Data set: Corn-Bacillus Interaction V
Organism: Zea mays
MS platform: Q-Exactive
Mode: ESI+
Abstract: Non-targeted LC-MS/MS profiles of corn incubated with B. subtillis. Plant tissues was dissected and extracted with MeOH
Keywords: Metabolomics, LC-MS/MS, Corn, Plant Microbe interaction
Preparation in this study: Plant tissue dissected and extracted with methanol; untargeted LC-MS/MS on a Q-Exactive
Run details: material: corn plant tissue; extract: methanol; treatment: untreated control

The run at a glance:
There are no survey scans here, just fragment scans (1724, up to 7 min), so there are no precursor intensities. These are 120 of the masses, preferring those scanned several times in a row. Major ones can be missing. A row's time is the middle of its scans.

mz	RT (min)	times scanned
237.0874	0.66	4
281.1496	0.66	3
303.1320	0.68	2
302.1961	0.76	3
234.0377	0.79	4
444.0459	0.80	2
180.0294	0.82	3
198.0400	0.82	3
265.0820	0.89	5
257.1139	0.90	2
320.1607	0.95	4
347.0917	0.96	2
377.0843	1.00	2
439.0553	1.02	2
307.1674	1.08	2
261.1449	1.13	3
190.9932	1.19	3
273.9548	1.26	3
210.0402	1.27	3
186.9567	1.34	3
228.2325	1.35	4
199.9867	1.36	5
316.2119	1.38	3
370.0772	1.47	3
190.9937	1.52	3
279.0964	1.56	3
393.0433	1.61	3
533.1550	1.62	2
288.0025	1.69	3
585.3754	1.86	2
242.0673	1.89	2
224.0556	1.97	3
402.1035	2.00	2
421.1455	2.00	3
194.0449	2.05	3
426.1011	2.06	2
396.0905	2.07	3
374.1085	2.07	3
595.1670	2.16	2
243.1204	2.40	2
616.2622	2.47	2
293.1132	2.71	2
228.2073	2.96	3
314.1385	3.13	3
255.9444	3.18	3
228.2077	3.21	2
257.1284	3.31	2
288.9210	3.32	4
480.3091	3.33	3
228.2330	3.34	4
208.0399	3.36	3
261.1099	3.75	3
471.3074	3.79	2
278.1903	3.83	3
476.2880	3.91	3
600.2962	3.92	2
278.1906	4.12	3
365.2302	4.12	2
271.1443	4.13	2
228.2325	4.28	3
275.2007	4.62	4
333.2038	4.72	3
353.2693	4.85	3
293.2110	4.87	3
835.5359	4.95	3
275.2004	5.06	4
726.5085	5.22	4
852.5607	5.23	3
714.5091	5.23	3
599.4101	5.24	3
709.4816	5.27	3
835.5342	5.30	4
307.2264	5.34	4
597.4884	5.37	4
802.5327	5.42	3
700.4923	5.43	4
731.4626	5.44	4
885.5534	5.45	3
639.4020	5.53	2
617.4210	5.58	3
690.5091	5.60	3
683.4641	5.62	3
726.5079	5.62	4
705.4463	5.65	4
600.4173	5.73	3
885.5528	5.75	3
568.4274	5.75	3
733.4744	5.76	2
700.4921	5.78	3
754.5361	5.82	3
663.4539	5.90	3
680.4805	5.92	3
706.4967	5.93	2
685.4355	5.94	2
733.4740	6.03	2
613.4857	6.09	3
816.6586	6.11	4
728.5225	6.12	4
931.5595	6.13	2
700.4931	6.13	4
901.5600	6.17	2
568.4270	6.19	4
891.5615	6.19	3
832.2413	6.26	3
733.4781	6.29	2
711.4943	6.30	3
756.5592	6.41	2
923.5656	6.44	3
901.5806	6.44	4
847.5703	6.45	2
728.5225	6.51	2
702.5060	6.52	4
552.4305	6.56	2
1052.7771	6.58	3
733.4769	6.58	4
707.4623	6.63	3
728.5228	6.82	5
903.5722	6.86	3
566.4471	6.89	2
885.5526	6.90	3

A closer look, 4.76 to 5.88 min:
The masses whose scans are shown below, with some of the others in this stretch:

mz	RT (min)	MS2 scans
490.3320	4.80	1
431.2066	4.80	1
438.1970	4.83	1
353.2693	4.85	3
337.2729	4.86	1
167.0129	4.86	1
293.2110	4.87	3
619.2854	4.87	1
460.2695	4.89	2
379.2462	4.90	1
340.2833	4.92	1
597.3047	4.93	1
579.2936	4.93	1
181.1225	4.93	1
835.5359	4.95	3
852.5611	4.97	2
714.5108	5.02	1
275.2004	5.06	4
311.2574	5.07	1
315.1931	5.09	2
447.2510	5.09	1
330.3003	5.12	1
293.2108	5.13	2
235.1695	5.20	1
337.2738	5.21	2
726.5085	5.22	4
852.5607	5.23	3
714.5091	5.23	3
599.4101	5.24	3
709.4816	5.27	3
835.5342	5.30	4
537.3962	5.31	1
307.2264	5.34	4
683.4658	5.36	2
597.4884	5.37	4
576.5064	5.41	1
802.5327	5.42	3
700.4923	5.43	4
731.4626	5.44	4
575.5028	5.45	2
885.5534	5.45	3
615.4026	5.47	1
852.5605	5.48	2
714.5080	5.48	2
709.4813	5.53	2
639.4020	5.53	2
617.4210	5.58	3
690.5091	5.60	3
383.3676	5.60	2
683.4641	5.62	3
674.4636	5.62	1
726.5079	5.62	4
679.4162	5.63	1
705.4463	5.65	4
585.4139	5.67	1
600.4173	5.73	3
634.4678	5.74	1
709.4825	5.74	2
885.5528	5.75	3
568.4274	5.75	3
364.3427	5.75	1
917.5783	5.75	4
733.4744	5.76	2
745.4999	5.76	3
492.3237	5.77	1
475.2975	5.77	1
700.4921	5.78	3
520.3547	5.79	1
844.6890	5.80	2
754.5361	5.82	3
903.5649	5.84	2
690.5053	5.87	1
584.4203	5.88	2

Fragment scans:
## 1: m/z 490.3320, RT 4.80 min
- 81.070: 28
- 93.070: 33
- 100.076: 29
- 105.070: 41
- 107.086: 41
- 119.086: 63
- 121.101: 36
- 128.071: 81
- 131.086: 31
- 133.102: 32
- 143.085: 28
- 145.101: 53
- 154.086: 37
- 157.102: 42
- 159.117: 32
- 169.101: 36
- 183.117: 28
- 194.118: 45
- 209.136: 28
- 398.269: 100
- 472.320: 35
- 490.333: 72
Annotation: Losses from the precursor: H2O to 472.320. Tentative formulas, best first: C32H44NO3+ 0.71; C25H49NO6P+ 0.28. If right, neutral C32H43NO3, [M+H]+. Assuming C32H44NO3+: fragments: 472.320 C32H42NO2+, 398.269 C25H36NO3+, 194.118 C11H16NO2+, 183.117 C14H15+, 169.101 C13H13+, 159.117 C12H15+, 157.102 C12H13+, 154.086 C8H12NO2+, 145.101 C11H13+, 143.085 C11H11+, 133.102 C10H13+, 131.086 C10H11+, 128.071 C6H10NO2+, 121.101 C9H13+, 119.086 C9H11+, 107.086 C8H11+, 105.070 C8H9+, 100.076 C5H10NO+, 93.070 C7H9+, 81.070 C6H9+. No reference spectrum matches.

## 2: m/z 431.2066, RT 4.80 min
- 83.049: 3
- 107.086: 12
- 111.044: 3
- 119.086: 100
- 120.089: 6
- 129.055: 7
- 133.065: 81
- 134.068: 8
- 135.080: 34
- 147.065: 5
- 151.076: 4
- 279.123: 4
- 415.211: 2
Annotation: Tentative composition C24H31O7+. (p = 0.58).
Annotated peaks: m/z 107.086 C8H11+; m/z 119.086 C9H11+; m/z 129.055 C6H9O3+; m/z 133.065 C9H9O+; m/z 135.080 C9H11O+; m/z 147.065 C6H11O4+; m/z 279.123 C15H19O5+

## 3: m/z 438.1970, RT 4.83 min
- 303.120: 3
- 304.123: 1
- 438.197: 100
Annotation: Tentative composition C24H30NaO6+. What was isolated is the M+1 isotope of that ion. (p = 0.66)

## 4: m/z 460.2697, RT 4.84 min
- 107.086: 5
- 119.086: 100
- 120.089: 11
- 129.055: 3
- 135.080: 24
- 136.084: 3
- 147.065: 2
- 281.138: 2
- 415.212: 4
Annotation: Tentative composition C26H38NO6+. A better scan would help confirm this. (p = 0.79).
Annotated peaks: m/z 107.086 C8H11+; m/z 119.086 C9H11+; m/z 135.080 C9H11O+

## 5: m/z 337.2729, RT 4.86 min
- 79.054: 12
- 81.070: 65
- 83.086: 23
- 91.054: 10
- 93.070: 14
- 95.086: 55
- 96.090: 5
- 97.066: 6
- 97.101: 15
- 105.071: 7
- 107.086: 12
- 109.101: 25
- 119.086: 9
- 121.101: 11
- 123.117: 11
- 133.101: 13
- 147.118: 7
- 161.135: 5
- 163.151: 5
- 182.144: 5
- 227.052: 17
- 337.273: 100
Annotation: Tentatively the lipid MG 18:2 (C21H38O4, [M+H-H2O]+). (p = 0.58).
Annotated peaks: m/z 79.054 C6H7+; m/z 81.070 C6H9+; m/z 83.086 C6H11+; m/z 91.054 C7H7+; m/z 93.070 C7H9+; m/z 95.086 C7H11+; m/z 97.066 C6H9O+; m/z 97.101 C7H13+; m/z 107.086 C8H11+; m/z 109.101 C8H13+; m/z 119.086 C9H11+; m/z 121.101 C9H13+; m/z 123.117 C9H15+; m/z 133.101 C10H13+; m/z 337.273 C21H37O3+ precursor

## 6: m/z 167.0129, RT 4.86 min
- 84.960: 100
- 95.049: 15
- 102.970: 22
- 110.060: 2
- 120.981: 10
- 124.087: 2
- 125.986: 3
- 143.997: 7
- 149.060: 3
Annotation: Probably not a sample metabolite as such: calcium adduct ion, CaC5H7N2O2+. (p = 0.89)

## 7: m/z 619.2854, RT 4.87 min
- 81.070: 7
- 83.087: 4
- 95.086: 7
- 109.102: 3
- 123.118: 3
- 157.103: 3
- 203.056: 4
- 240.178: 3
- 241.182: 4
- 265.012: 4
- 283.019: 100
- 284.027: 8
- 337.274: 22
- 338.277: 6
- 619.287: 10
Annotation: Lipid LPI 18:2 (C27H49O12P, [M+Na]+); chains and positions are not fixed. (p = 0.92).
Annotated peaks: m/z 81.070 C6H9+; m/z 83.087 C6H11+; m/z 95.086 C7H11+; m/z 283.019 C6H13NaO9P+; m/z 619.287 C27H49NaO12P+ precursor

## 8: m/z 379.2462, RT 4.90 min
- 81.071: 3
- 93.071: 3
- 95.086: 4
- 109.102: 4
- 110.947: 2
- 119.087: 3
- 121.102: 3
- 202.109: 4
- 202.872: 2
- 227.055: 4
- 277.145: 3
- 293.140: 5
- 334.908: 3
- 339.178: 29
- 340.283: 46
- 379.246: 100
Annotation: Tentative composition C20H36NaO5+. Another ion of the same compound would help confirm this.

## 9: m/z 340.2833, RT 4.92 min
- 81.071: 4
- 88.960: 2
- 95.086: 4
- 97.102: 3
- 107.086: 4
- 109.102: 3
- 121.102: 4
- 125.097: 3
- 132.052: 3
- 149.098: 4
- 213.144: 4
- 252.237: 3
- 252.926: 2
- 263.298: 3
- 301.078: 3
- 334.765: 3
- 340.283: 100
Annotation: Tentative composition C18H39NNaO3+. A better scan would help confirm this.

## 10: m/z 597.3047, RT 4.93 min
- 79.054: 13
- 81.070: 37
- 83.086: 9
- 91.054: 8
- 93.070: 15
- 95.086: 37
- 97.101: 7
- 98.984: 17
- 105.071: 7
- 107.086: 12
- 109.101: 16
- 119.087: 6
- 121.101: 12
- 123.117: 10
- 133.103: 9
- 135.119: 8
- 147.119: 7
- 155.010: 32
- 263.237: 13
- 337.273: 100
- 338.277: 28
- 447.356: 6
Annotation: Elutes with scan 7, and the two masses fit one molecule, C27H49O12P, as [M+Na]+ there and [M+H]+ here. Tentatively the lipid LPI 18:2 (C27H49O12P, [M+H]+). (p = 0.64).
Annotated peaks: m/z 79.054 C6H7+; m/z 81.070 C6H9+; m/z 83.086 C6H11+; m/z 91.054 C7H7+; m/z 93.070 C7H9+; m/z 95.086 C7H11+; m/z 97.101 C7H13+; m/z 98.984 H4O4P+; m/z 107.086 C8H11+; m/z 109.101 C8H13+; m/z 121.101 C9H13+; m/z 123.117 C9H15+; m/z 155.010 C3H8O5P+; m/z 263.237 C18H31O+; m/z 337.273 C21H37O3+

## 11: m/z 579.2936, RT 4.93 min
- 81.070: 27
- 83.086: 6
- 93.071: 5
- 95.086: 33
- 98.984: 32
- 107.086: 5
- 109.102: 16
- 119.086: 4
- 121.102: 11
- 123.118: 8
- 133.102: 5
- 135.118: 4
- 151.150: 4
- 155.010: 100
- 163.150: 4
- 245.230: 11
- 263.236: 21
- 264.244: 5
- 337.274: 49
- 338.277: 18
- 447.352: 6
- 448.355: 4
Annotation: Tentative composition C27H48O11P+. (p = 0.81).
Annotated peaks: m/z 81.070 C6H9+; m/z 83.086 C6H11+; m/z 93.071 C7H9+; m/z 95.086 C7H11+; m/z 98.984 H4O4P+; m/z 107.086 C8H11+; m/z 119.086 C9H11+; m/z 123.118 C9H15+; m/z 155.010 C3H8O5P+; m/z 263.236 C18H31O+; m/z 337.274 C21H37O3+

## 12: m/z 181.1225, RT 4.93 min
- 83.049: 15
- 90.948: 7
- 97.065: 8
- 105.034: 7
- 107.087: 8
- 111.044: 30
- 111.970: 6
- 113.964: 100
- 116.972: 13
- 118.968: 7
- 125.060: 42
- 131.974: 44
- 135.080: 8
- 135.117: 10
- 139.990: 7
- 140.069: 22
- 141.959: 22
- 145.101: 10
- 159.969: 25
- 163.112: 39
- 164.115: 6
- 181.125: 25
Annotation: Ion C11H17O2+, likely [M+H]+ of C11H16O2; structure open. Much of the strong signal is not assigned to this ion.

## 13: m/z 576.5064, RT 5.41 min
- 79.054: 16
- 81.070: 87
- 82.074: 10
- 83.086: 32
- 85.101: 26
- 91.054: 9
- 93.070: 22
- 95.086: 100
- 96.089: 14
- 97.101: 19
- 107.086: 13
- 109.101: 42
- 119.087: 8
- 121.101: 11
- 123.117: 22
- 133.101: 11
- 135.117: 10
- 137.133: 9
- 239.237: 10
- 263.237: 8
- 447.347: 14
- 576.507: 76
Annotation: Small ions: 137.133 C10H17+, 135.117 C10H15+, 133.101 C10H13+, 123.117 C9H15+, 121.101 C9H13+, 109.101 C8H13+, 107.086 C8H11+, 97.101 C7H13+, 95.086 C7H11+, 93.070 C7H9+, 91.054 C7H7+, 85.101 C6H13+, 83.086 C6H11+, 81.070 C6H9+, 79.054 C6H7+. No confident formula. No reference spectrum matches.

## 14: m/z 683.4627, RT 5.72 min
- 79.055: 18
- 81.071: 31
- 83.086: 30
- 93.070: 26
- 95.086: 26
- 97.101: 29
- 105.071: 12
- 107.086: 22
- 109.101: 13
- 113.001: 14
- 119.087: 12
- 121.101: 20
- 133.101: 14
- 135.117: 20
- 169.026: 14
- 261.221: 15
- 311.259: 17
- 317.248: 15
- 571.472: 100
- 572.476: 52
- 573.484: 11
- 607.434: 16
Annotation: Ion C38H68O8P+, likely [M+H]+ of C38H67O8P; structure open. (p = 0.99). Likely class: Glycerophospholipids.
Annotated peaks: m/z 79.055 C6H7+; m/z 81.071 C6H9+; m/z 83.086 C6H11+; m/z 93.070 C7H9+; m/z 95.086 C7H11+; m/z 97.101 C7H13+; m/z 107.086 C8H11+; m/z 109.101 C8H13+; m/z 121.101 C9H13+; m/z 133.101 C10H13+; m/z 135.117 C10H15+; m/z 169.026 C4H10O5P+; m/z 261.221 C18H29O+; m/z 311.259 C19H35O3+; m/z 317.248 C21H33O2+; m/z 571.472 C37H63O4+; m/z 607.434 C32H64O8P+ (C6H4 lost)

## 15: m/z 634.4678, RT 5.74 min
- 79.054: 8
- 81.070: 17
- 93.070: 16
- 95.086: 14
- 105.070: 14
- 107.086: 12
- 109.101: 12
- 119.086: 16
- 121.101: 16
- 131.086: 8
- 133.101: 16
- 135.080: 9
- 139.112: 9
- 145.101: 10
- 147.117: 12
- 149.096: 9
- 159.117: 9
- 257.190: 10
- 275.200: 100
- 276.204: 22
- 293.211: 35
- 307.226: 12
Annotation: Tentative composition C37H64NO7+. (p = 0.60).
Annotated peaks: m/z 79.054 C6H7+; m/z 81.070 C6H9+; m/z 93.070 C7H9+; m/z 95.086 C7H11+; m/z 105.070 C8H9+; m/z 107.086 C8H11+; m/z 109.101 C8H13+; m/z 119.086 C9H11+; m/z 121.101 C9H13+; m/z 131.086 C10H11+; m/z 133.101 C10H13+; m/z 135.080 C9H11O+; m/z 139.112 C9H15O+; m/z 145.101 C11H13+; m/z 147.117 C11H15+; m/z 149.096 C10H13O+; m/z 159.117 C12H15+; m/z 257.190 C18H25O+; m/z 275.200 C18H27O2+; m/z 293.211 C18H29O3+; m/z 307.226 C19H31O3+

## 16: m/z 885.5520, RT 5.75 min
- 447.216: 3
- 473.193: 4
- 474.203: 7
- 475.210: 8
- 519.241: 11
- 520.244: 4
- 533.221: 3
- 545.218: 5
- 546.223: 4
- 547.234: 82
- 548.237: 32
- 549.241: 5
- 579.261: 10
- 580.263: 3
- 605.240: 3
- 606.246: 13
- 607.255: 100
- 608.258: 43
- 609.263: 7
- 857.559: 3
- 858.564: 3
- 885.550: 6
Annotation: Ion C55H73N4O6+, likely [M+H]+ of C55H72N4O6; structure open. (p = 0.88).
Annotated peaks: m/z 473.193 C36H25O+; m/z 474.203 C27H28N3O5+; m/z 519.241 C32H31N4O3+; m/z 545.218 C33H29N4O4+; m/z 547.234 C33H31N4O4+; m/z 579.261 C34H35N4O5+; m/z 606.246 C35H34N4O6+•; m/z 607.255 C35H35N4O6+; m/z 885.550 C55H73N4O6+ precursor

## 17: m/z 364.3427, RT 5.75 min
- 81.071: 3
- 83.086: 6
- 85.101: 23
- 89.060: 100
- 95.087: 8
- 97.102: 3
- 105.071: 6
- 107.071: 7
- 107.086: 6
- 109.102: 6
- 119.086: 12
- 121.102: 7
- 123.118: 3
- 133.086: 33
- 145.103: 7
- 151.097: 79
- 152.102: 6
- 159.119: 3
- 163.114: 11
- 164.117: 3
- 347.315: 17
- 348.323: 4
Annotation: Tentatively 2-[2-(2-tetradecoxyethoxy)ethoxy]ethanol, CCCCCCCCCCCCCCOCCOCCOCCO or a related isomer (C20H42O4, [M+NH4]+). (p = 0.58).
Annotated peaks: m/z 83.086 C6H11+; m/z 85.101 C6H13+; m/z 95.087 C7H11+; m/z 107.071 C4H11O3+; m/z 107.086 C8H11+; m/z 109.102 C8H13+; m/z 119.086 C9H11+; m/z 151.097 C6H15O4+; m/z 347.315 C20H43O4+ (NH3 lost)

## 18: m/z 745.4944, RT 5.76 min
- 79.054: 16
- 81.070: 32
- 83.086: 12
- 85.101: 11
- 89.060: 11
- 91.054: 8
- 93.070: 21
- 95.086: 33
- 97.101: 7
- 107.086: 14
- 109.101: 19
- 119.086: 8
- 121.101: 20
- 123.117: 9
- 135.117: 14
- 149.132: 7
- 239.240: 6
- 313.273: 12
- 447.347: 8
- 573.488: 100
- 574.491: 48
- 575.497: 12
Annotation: Ion C38H75NaO10P+, likely [M+Na]+ of C38H75O10P; structure open. A better scan would help confirm this. (p = 0.72).
Annotated peaks: m/z 79.054 C6H7+; m/z 81.070 C6H9+; m/z 83.086 C6H11+; m/z 85.101 C6H13+; m/z 91.054 C7H7+; m/z 93.070 C7H9+; m/z 95.086 C7H11+; m/z 97.101 C7H13+; m/z 107.086 C8H11+; m/z 109.101 C8H13+; m/z 119.086 C9H11+; m/z 121.101 C9H13+; m/z 123.117 C9H15+; m/z 135.117 C10H15+; m/z 149.132 C11H17+; m/z 313.273 C19H37O3+; m/z 447.347 C26H48NaO4+

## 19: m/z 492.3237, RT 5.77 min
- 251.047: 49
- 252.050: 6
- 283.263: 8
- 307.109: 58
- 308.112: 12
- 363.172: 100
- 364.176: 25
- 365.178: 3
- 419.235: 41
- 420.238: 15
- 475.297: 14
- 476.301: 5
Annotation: Tentatively bis(2,4-ditert-butylphenyl) hydrogen phosphate, CC(C)(C)c1ccc(OP(=O)(O)Oc2ccc(C(C)(C)C)cc2C(C)(C)C)c(C(C)(C)C)c1 (C28H43O4P, [M+NH4]+). (p = 0.64). Likely class: Organic phosphoric acids and derivatives.
Chance of each structure for C28H43O4P [M+NH4]+: bis(2,4-ditert-butylphenyl) hydrogen phosphate, CC(C)(C)c1ccc(OP(=O)(O)Oc2ccc(C(C)(C)C)cc2C(C)(C)C)c(C(C)(C)C)c1 64%; bis(2,6-ditert-butylphenyl) hydrogen phosphate, CC(C)(C)c1cccc(C(C)(C)C)c1OP(=O)(O)Oc1c(C(C)(C)C)cccc1C(C)(C)C 4%; bis(3,5-ditert-butylphenyl) hydrogen phosphate, CC(C)(C)c1cc(OP(=O)(O)Oc2cc(C(C)(C)C)cc(C(C)(C)C)c2)cc(C(C)(C)C)c1 3%; something else 29%
Annotated peaks: m/z 251.047 C12H12O4P+; m/z 307.109 C16H20O4P+; m/z 363.172 C20H28O4P+; m/z 419.235 C24H36O4P+ (C4H11N lost); m/z 475.297 C28H44O4P+ (NH3 lost)

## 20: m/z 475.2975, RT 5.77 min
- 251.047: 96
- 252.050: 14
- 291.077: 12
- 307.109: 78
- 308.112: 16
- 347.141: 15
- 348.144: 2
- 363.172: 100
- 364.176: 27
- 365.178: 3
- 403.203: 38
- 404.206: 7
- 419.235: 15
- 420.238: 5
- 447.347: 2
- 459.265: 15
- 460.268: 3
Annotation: Comes out with scan 19, and the two masses fit one molecule, C28H43O4P, as [M+NH4]+ there and [M+H]+ here. So this ion is probably C28H44O4P+.
Annotated peaks: m/z 251.047 C12H12O4P+; m/z 291.077 C15H16O4P+; m/z 307.109 C16H20O4P+; m/z 347.141 C19H24O4P+; m/z 363.172 C20H28O4P+; m/z 403.203 C23H32O4P+ (C5H12 lost); m/z 419.235 C24H36O4P+ (C4H8 lost); m/z 459.265 C27H40O4P+ (CH4 lost)

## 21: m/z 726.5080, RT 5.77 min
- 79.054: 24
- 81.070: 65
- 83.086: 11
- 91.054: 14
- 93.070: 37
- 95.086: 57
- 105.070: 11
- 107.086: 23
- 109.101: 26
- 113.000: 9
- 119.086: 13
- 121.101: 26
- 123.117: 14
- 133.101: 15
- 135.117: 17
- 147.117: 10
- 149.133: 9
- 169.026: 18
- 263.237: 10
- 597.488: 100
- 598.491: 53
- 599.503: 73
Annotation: Tentatively CCC=CCC=CCC=CCCCCCCCC(=O)OC(COC(=O)CCCCCCCC=CCC=CCCCCC)COP(=O)(O)OC or a related isomer (C40H69O8P, [M+NH4]+). (p = 0.65). Likely class: Glycerophospholipids.
Annotated peaks: m/z 79.054 C6H7+; m/z 81.070 C6H9+; m/z 83.086 C6H11+; m/z 91.054 C7H7+; m/z 93.070 C7H9+; m/z 95.086 C7H11+; m/z 105.070 C8H9+; m/z 107.086 C8H11+; m/z 109.101 C8H13+; m/z 113.000 CH6O4P+; m/z 119.086 C9H11+; m/z 121.101 C9H13+; m/z 123.117 C9H15+; m/z 133.101 C10H13+; m/z 135.117 C10H15+; m/z 147.117 C11H15+; m/z 149.133 C11H17+; m/z 169.026 C4H10O5P+; m/z 263.237 C18H31O+; m/z 599.503 C39H67O4+

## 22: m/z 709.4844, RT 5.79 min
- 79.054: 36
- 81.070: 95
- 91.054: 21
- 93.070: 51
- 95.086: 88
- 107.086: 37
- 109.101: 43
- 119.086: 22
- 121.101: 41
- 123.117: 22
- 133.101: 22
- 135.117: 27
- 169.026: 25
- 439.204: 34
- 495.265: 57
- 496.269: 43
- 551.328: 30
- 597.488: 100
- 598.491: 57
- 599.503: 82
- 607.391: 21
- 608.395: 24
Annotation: The ion is C38H71NaO8P+. (p = 0.94).
Annotated peaks: m/z 79.054 C6H7+; m/z 81.070 C6H9+; m/z 91.054 C7H7+; m/z 93.070 C7H9+; m/z 95.086 C7H11+; m/z 107.086 C8H11+; m/z 109.101 C8H13+; m/z 119.086 C9H11+; m/z 121.101 C9H13+; m/z 123.117 C9H15+; m/z 133.101 C10H13+; m/z 135.117 C10H15+; m/z 598.491 C37H67NaO4+•; m/z 599.503 C37H68NaO4+

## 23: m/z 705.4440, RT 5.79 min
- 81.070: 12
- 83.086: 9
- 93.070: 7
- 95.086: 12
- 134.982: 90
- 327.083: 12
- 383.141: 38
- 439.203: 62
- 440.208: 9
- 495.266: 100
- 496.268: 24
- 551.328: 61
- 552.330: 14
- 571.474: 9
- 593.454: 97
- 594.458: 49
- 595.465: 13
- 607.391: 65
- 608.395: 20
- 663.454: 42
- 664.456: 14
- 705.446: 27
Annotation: Comes out with scan 14, and the two masses fit one molecule, C38H67O8P, as [M+H]+ there and [M+Na]+ here. The ion is then C38H67NaO8P+.

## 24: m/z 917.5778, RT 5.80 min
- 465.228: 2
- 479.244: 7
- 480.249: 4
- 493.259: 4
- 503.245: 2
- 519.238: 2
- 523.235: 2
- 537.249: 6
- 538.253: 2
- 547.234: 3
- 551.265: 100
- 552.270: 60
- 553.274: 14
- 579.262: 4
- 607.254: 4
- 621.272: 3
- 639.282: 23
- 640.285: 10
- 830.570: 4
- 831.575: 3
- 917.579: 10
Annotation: Tentative composition C56H77N4O7+. (p = 0.68).
Chance of each structure for C56H76N4O7 [M+H]+: C=Cc1c(C)c2cc3nc(c4c5nc(cc6[nH]c(cc1[nH]2)c(C)c6CC)C(C)=C5C(=O)OC4(OC)C(=O)OC)C(CCC(=O)OCC=C(C)CCCC(C)CCCC(C)CCCC(C)C)C3C 17%; C=Cc1c2[nH]c(c1C)C=C1N=C(C(=C(O)C(=O)OC)C3=NC(=CC4=NC(=C2)C(C)=C4CC)C(C)=C3C(=O)OC)C(CCC(=O)OCC=C(C)CCCC(C)CCCC(C)CCCC(C)C)C1C 6%; something else 77%
Annotated peaks: m/z 537.249 C32H33N4O4+; m/z 551.265 C33H35N4O4+; m/z 552.270 C30H38N3O7+; m/z 607.254 C35H35N4O6+; m/z 639.282 C36H39N4O7+; m/z 917.579 C56H77N4O7+ precursor

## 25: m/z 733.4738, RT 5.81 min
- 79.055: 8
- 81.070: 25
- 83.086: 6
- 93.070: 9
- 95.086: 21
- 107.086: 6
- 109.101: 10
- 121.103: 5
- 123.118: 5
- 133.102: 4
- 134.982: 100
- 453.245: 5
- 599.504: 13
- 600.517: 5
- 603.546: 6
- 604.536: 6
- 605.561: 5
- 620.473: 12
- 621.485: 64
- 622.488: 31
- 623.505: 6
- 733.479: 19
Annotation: Tentative composition C40H71NaO8P+. A better scan would help confirm this. (p = 0.59).
Annotated peaks: m/z 79.055 C6H7+; m/z 81.070 C6H9+; m/z 83.086 C6H11+; m/z 93.070 C7H9+; m/z 95.086 C7H11+; m/z 107.086 C8H11+; m/z 109.101 C8H13+; m/z 134.982 CH5NaO4P+; m/z 623.505 C39H68NaO4+; m/z 733.479 C40H71NaO8P+ precursor

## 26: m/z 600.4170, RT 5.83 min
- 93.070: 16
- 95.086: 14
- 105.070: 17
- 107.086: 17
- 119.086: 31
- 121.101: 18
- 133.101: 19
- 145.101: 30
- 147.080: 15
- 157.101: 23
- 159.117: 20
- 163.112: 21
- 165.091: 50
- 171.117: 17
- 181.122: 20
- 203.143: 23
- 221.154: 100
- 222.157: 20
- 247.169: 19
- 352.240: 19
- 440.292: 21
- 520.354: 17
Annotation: Tentative composition C40H55O4+. What was isolated is the M+1 isotope of that ion. (p = 0.70)

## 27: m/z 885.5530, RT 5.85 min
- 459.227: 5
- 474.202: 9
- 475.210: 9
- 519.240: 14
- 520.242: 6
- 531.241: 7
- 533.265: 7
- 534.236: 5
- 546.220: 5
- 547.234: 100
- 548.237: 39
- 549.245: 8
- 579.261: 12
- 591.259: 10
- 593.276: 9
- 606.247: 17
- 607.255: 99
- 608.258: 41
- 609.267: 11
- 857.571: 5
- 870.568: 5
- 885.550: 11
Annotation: Ion C55H73N4O6+, likely [M+H]+ of C55H72N4O6; structure open. A better scan would help confirm this. (p = 0.74).
Chance of each structure for C55H72N4O6 [M+H]+: Pheophytin-b, C=Cc1c(C)c2cc3nc(c4c5[nH]c(cc6nc(cc1[nH]2)C(C=O)=C6CC)c(C)c5C(=O)C4C(=O)OC)C(CCC(=O)OCC=C(C)CCCC(C)CCCC(C)CCCC(C)C)C3C 17%; C=CC1=C(C)c2cc3[nH]c(c4c5nc(cc6[nH]c(cc1n2)c(C=O)c6CC)C(C)=C5C(=O)C4C(=O)OC)C(CCC(=O)OCC=C(C)CCCC(C)CCCC(C)CCCC(C)C)C3C 10%; C=Cc1c(C=O)c2cc3nc(c4c5[nH]c(cc6nc(cc1[nH]2)C(C)=C6CC)c(C)c5C(=O)C4C(=O)OC)C(CCC(=O)OCC=C(C)CCCC(C)CCCC(C)CCCC(C)C)C3C 3%; CCC1=C(C)c2cc3[nH]c(cc4nc(c5c6[nH]c(cc1n2)c(C)c6C(O)=C5C(=O)OC)C(CCC(=O)OCC=C(C)CCCC(C)CCCC(C)CCCC(C)C)=C4C)c(C)c3C(C)=O 3%; something else 67%
Annotated peaks: m/z 474.202 C27H28N3O5+; m/z 519.240 C32H31N4O3+; m/z 531.241 C33H31N4O3+; m/z 533.265 C31H37N2O6+; m/z 534.236 C33H32N3O4+; m/z 547.234 C33H31N4O4+; m/z 579.261 C34H35N4O5+; m/z 591.259 C35H35N4O5+; m/z 593.276 C35H37N4O5+; m/z 606.247 C35H34N4O6+•; m/z 607.255 C35H35N4O6+; m/z 609.267 C35H37N4O6+; m/z 885.550 C55H73N4O6+ precursor

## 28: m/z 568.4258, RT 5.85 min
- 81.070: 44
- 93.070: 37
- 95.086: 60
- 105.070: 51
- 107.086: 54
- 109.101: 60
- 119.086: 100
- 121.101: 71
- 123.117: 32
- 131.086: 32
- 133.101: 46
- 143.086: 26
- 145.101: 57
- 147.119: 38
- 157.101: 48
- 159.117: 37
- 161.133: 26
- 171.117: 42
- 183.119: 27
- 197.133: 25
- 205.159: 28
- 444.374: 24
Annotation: Small ions: 171.117 C13H15+, 161.133 C12H17+, 159.117 C12H15+, 157.101 C12H13+, 145.101 C11H13+, 143.086 C11H11+, 133.101 C10H13+, 131.086 C10H11+, 123.117 C9H15+, 121.101 C9H13+, 119.086 C9H11+, 109.101 C8H13+, 107.086 C8H11+, 105.070 C8H9+, 95.086 C7H11+, 93.070 C7H9+, 81.070 C6H9+. No confident formula. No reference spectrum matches.

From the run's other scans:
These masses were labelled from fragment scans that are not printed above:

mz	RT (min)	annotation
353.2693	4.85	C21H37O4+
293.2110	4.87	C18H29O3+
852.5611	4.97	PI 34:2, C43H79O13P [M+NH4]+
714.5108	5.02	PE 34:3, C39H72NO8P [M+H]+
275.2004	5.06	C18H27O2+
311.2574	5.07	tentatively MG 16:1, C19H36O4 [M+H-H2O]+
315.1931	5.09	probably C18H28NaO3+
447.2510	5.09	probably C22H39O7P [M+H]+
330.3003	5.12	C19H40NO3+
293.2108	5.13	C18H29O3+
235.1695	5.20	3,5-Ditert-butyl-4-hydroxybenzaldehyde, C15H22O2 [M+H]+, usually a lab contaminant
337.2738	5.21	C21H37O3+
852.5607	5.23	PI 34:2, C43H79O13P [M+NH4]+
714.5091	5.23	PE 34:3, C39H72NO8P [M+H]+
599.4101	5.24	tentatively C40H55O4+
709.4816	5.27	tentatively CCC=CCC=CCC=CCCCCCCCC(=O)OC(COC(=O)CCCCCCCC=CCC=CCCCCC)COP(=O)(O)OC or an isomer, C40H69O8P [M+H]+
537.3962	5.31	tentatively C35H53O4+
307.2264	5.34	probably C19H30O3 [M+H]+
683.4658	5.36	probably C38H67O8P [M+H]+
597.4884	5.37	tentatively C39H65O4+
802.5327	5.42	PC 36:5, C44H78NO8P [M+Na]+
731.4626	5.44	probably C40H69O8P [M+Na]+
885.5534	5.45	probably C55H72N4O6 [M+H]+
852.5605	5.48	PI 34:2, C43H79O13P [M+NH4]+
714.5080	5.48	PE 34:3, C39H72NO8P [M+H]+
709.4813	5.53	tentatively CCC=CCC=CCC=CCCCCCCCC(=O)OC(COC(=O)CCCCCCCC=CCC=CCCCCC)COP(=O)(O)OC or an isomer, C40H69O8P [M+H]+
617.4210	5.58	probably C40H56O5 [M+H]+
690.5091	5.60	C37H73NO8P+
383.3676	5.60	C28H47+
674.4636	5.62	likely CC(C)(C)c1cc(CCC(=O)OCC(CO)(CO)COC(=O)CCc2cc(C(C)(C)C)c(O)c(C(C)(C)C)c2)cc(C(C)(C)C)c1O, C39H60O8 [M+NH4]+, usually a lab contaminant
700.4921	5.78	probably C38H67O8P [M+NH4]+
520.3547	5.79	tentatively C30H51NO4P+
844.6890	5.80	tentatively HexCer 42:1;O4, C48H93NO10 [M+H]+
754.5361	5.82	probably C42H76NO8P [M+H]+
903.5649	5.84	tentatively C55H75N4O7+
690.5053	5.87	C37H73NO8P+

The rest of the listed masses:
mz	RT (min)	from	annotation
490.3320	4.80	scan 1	unlabelled
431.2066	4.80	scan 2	tentatively C24H31O7+
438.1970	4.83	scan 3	perhaps an isotope peak of C24H30NaO6+
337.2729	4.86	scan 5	tentatively MG 18:2, C21H38O4 [M+H-H2O]+
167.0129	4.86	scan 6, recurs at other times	probably a calcium adduct ion (perhaps background, or a peak's tail)
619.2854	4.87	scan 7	LPI 18:2, C27H49O12P [M+Na]+
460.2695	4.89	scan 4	tentatively C26H38NO6+
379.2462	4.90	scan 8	tentatively C20H36NaO5+
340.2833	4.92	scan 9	tentatively C18H39NNaO3+
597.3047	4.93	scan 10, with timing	probably [M+H]+ of the molecule that gives 619.2854 (LPI 18:2)
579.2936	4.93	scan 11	tentatively C27H48O11P+
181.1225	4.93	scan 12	probably C11H16O2 [M+H]+ (the spectrum may be mixed)
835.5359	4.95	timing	probably [M+H]+ of the molecule that gives 852.5611 (PI 34:2)
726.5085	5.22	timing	probably [M+NH4]+ of the molecule that gives 709.4816 (C40H69O8P)
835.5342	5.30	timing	probably [M+H]+ of the molecule that gives 852.5607 (PI 34:2)
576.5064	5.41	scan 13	unlabelled
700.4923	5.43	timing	probably [M+NH4]+ of the molecule that gives 683.4658 (C38H67O8P)
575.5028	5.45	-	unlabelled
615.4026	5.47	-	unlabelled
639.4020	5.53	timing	probably [M+Na]+ of the molecule that gives 617.4210 (C40H56O5)
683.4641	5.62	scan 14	probably C38H67O8P [M+H]+
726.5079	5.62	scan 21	tentatively CCC=CCC=CCC=CCCCCCCCC(=O)OC(COC(=O)CCCCCCCC=CCC=CCCCCC)COP(=O)(O)OC or an isomer, C40H69O8P [M+NH4]+
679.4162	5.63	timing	probably [M+Na]+ of the molecule that gives 674.4636 (C39H60O8), usually a lab contaminant
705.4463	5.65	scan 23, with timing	probably [M+Na]+ of the molecule that gives 683.4641 (C38H67O8P)
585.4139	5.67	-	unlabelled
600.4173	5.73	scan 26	perhaps an isotope peak of C40H55O4+
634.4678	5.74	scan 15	tentatively C37H64NO7+
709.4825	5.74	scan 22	C38H71NaO8P+
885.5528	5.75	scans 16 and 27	probably C55H72N4O6 [M+H]+
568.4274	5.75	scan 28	unlabelled
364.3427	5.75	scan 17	tentatively 2-[2-(2-tetradecoxyethoxy)ethoxy]ethanol or an isomer, C20H42O4 [M+NH4]+, usually a lab contaminant
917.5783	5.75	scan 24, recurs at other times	tentatively C56H77N4O7+ (perhaps background, or a peak's tail)
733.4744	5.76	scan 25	tentatively C40H71NaO8P+
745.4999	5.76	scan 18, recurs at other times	probably C38H75O10P [M+Na]+ (perhaps background, or a peak's tail)
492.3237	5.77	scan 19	tentatively bis(2,4-ditert-butylphenyl) hydrogen phosphate, C28H43O4P [M+NH4]+, usually a lab contaminant
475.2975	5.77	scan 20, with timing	probably [M+H]+ of the molecule that gives 492.3237 (C28H43O4P), usually a lab contaminant
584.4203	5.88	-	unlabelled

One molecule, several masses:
- At 4.87 min, 2 masses probably come from one molecule, LPI 18:2 (C27H49O12P): 619.2854 [M+Na]+ and 597.3047 [M+H]+.
- At 4.97 min, 2 masses probably come from one molecule, PI 34:2 (C43H79O13P): 852.5611 [M+NH4]+ and 835.5359 [M+H]+.
- At 5.23 min, 2 masses probably come from one molecule, PI 34:2 (C43H79O13P): 852.5607 [M+NH4]+ and 835.5342 [M+H]+.
- At 5.27 min, 2 masses probably come from one molecule, tentatively CCC=CCC=CCC=CCCCCCCCC(=O)OC(COC(=O)CCCCCCCC=CCC=CCCCCC)COP(=O)(O)OC or an isomer (C40H69O8P): 709.4816 [M+H]+ and 726.5085 [M+NH4]+.
- At 5.36 min, 2 masses probably come from one molecule, C38H67O8P: 683.4658 [M+H]+ and 700.4923 [M+NH4]+.
- At 5.58 min, 2 masses probably come from one molecule, C40H56O5: 617.4210 [M+H]+ and 639.4020 [M+Na]+.
- At 5.62 min, 2 masses probably come from one molecule, C38H67O8P: 683.4641 [M+H]+ and 705.4463 [M+Na]+.
- At 5.62 min, 2 masses probably come from one molecule, likely CC(C)(C)c1cc(CCC(=O)OCC(CO)(CO)COC(=O)CCc2cc(C(C)(C)C)c(O)c(C(C)(C)C)c2)cc(C(C)(C)C)c1O (C39H60O8), usually a lab contaminant: 674.4636 [M+NH4]+ and 679.4162 [M+Na]+.
- At 5.77 min, 2 masses probably come from one molecule, tentatively bis(2,4-ditert-butylphenyl) hydrogen phosphate (C28H43O4P), usually a lab contaminant: 492.3237 [M+NH4]+ and 475.2975 [M+H]+.